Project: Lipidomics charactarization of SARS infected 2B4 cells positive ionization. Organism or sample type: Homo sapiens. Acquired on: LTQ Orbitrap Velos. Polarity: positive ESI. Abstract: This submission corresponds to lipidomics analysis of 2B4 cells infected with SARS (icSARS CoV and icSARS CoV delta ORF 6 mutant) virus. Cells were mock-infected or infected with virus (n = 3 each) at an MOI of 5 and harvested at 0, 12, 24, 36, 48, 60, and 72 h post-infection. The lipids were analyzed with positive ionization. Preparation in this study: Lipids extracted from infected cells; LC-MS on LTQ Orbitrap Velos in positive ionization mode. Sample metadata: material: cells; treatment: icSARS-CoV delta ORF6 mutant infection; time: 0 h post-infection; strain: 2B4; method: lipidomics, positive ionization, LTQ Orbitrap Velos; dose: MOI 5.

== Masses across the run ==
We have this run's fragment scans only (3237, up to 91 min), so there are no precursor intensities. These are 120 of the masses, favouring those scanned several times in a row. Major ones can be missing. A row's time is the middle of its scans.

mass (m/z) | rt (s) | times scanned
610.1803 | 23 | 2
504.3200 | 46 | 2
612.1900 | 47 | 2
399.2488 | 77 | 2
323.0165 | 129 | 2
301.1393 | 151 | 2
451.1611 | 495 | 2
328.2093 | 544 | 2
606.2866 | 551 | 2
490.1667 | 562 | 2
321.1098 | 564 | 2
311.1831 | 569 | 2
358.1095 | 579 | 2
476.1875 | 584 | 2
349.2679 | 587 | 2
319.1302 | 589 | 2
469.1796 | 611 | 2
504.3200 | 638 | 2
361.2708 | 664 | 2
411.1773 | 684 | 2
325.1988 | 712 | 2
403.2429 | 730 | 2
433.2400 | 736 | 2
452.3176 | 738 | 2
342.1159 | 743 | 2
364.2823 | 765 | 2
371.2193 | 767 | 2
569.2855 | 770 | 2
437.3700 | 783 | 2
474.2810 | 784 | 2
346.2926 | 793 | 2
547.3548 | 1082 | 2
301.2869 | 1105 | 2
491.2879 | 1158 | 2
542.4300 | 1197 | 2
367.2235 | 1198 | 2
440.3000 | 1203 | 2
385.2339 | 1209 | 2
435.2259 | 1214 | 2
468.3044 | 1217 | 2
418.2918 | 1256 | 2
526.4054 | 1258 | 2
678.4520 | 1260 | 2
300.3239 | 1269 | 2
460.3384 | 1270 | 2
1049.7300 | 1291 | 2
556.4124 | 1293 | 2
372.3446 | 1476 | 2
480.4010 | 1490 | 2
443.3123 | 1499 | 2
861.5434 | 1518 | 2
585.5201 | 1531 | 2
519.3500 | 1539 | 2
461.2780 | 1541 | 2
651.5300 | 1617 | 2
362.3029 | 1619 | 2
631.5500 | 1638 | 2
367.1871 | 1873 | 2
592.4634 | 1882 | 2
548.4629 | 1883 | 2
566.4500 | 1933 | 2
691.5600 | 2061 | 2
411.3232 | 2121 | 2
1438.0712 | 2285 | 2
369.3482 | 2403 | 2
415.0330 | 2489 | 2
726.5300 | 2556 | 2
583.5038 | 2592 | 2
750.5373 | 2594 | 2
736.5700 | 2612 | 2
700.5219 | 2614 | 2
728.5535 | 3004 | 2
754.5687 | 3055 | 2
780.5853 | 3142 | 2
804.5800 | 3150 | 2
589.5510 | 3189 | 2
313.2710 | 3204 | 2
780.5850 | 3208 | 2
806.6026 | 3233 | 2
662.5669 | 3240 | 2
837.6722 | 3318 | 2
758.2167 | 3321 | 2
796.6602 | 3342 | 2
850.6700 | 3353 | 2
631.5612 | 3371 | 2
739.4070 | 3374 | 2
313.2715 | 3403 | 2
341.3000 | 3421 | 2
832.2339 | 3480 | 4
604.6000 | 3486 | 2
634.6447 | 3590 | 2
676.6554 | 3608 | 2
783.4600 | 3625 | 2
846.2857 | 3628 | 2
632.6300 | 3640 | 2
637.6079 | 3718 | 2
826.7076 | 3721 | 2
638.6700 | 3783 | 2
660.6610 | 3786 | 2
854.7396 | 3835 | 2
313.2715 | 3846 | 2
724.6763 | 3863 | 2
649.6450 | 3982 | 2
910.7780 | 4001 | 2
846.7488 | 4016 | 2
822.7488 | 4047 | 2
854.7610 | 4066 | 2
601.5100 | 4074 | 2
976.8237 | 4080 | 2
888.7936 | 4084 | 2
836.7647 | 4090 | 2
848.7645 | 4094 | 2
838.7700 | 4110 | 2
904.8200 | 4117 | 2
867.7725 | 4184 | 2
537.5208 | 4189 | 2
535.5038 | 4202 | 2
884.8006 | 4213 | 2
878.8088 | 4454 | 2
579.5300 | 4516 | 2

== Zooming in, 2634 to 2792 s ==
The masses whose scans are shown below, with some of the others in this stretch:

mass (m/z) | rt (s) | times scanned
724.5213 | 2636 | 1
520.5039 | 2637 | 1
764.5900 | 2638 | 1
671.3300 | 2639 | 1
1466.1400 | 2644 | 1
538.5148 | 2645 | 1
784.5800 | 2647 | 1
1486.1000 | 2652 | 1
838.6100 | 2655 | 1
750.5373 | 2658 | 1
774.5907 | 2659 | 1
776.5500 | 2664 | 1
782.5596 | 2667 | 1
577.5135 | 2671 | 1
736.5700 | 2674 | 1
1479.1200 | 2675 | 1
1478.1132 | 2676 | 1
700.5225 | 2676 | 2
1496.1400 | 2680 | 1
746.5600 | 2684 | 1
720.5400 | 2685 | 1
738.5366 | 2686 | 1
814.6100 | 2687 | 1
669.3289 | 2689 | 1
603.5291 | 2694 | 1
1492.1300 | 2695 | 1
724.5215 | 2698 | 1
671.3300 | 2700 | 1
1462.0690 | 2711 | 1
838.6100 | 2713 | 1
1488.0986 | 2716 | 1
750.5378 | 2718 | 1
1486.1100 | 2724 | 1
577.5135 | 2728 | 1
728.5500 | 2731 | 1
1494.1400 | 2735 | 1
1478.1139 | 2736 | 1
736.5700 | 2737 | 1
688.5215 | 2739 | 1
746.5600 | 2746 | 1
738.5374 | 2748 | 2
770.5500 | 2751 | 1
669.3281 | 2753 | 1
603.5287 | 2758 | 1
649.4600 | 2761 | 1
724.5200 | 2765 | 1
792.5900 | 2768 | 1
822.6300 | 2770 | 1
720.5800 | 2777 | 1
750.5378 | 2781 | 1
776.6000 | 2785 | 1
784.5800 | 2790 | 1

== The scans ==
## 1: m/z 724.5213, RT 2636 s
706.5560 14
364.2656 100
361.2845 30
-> Best ion formula, uncertain: C41H75NO7P+.

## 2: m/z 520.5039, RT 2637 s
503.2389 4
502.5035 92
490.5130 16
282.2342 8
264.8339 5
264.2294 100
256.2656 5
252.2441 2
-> Composition C34H66NO2+; not identified further. This scan alone may not settle the call.

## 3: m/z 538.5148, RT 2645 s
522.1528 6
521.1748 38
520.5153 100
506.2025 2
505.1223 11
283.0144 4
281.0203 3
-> Best ion formula, uncertain: C34H68NO3+. Much of the strong signal is not assigned to this ion.

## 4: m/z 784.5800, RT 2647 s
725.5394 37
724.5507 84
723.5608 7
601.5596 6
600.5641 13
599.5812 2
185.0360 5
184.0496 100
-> Best ion formula, uncertain: C44H83NO8P+. This scan alone may not settle the call.

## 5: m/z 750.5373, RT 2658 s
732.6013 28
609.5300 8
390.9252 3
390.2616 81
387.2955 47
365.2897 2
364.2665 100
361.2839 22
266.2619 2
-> Best ion formula, uncertain: C43H77NO7P+.

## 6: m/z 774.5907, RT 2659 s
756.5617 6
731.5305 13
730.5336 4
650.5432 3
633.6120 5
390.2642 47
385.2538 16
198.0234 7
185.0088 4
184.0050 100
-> Best ion formula, uncertain: C43H85NO8P+. This scan alone may not settle the call. Much of the strong signal is not assigned to this ion.

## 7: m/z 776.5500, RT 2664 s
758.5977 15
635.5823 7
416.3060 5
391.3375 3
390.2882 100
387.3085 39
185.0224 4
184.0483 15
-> Best ion formula, uncertain: C45H79NO7P+. This scan alone may not settle the call. (p = 0.73)

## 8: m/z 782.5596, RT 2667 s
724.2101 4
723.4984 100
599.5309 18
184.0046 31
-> Best ion formula, uncertain: C42H82NNaO8P+.

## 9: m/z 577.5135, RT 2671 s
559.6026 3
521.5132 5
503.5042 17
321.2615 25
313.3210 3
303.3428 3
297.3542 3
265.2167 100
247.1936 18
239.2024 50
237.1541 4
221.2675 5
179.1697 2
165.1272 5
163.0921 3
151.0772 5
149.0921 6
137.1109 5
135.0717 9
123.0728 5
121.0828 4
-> Best ion formula, uncertain: C37H69O4+. This scan alone may not settle the call.

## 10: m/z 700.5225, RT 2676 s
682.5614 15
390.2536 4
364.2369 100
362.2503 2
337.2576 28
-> A weak lead: PE 34:1, C39H76NO8P, [M+H-H2O]+. This scan alone may not settle the call. (p = 0.66)

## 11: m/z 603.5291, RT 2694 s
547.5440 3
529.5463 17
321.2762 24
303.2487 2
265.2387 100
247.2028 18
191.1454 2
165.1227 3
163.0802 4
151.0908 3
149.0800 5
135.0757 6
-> Composition C39H71O4+; not identified further. This scan alone may not settle the call.

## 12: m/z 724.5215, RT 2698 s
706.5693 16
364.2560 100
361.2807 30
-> Composition C41H75NO7P+; not identified further.

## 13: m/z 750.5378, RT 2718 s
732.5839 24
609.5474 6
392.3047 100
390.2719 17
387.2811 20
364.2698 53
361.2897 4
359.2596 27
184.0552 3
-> Best ion formula, uncertain: C43H77NO7P+. (p = 0.54).
Peak assignments:
359.2596 = C26H33N+•

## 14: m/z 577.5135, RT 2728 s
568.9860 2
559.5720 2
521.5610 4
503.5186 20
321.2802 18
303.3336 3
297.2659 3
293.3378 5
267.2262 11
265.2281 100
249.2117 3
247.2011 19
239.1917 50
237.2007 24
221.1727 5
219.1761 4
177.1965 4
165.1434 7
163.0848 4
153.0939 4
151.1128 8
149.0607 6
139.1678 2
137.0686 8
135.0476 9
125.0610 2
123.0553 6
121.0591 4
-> Best ion formula, uncertain: C37H69O4+. This scan alone may not settle the call.

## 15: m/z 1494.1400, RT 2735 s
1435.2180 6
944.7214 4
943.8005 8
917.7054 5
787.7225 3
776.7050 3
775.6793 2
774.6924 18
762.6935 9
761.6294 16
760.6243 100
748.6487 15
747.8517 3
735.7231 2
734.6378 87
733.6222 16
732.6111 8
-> Best ion formula, uncertain: C80H164N2NaO16P2+. Another ion of the same compound would help confirm this. Much of the strong signal is not assigned to this ion.

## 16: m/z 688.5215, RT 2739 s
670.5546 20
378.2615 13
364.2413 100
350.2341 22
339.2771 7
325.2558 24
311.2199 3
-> Composition C38H75NO7P+; not identified further. This scan alone may not settle the call.

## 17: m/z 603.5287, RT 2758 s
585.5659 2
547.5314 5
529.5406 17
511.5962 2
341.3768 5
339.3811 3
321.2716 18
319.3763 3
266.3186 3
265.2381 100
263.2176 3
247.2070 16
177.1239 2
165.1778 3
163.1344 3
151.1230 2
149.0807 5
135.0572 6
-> Best ion formula, uncertain: C39H71O4+. This scan alone may not settle the call.

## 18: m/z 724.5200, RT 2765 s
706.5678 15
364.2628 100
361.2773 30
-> Best ion formula, uncertain: C41H75NO7P+. This scan alone may not settle the call.

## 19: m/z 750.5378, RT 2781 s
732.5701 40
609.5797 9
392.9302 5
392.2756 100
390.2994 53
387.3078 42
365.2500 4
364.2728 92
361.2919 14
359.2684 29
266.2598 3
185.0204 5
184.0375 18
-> Composition C43H77NO7P+; not identified further. This scan alone may not settle the call. (p = 0.92).
Peak assignments:
184.0375 = C11H6NO2+
185.0204 = C4H10O6P+
359.2684 = C20H40O3P+
390.2994 = C24H40NO3+
392.2756 = C23H38NO4+

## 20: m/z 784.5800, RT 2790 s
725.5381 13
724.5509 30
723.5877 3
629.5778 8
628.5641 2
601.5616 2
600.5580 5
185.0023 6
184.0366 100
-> Best ion formula, uncertain: C44H83NO8P+. (p = 0.60).
Peak assignments:
184.0366 = C4H11NO5P+

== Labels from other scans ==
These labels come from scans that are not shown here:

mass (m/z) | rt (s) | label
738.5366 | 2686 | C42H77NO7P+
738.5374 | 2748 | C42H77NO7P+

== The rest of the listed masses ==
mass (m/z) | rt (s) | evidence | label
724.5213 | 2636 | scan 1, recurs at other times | tentatively C41H75NO7P+ (perhaps background, or a peak's tail)
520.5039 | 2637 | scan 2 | probably C34H66NO2+
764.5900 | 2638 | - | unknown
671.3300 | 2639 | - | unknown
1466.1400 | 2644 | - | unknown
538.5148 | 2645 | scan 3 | tentatively C34H68NO3+ (the spectrum may be mixed)
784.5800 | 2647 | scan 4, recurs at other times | tentatively C44H83NO8P+ (perhaps background, or a peak's tail)
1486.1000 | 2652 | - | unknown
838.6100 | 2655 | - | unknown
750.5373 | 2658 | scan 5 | tentatively C43H77NO7P+
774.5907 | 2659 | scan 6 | tentatively C43H85NO8P+ (the spectrum may be mixed)
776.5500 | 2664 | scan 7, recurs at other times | tentatively C45H79NO7P+ (perhaps background, or a peak's tail)
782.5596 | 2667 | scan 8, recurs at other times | tentatively C42H82NNaO8P+ (perhaps background, or a peak's tail)
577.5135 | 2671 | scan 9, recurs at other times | tentatively C37H69O4+ (perhaps background, or a peak's tail)
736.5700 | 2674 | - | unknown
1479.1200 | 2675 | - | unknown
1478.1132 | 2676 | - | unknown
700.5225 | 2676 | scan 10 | tentatively PE 34:1, C39H76NO8P [M+H-H2O]+
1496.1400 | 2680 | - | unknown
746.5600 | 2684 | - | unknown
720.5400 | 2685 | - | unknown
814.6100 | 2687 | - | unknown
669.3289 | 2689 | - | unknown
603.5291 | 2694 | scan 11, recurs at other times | probably C39H71O4+ (perhaps background, or a peak's tail)
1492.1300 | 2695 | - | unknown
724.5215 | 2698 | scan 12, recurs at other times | probably C41H75NO7P+ (perhaps background, or a peak's tail)
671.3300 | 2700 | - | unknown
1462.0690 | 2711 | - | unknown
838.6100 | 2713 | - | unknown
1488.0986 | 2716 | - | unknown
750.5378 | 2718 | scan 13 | tentatively C43H77NO7P+
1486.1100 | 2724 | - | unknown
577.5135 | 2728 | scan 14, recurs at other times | tentatively C37H69O4+ (perhaps background, or a peak's tail)
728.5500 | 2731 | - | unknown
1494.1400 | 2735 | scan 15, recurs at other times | tentatively C80H164N2NaO16P2+ (the spectrum may be mixed) (perhaps background, or a peak's tail)
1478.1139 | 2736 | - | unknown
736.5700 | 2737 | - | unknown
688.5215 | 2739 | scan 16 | probably C38H75NO7P+
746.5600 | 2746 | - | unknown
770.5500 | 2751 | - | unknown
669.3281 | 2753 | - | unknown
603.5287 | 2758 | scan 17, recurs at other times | tentatively C39H71O4+ (perhaps background, or a peak's tail)
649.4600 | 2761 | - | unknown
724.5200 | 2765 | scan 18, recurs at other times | tentatively C41H75NO7P+ (perhaps background, or a peak's tail)
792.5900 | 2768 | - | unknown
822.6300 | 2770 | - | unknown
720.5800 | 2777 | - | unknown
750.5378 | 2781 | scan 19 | probably C43H77NO7P+
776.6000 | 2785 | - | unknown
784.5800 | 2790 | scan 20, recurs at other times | tentatively C44H83NO8P+ (perhaps background, or a peak's tail)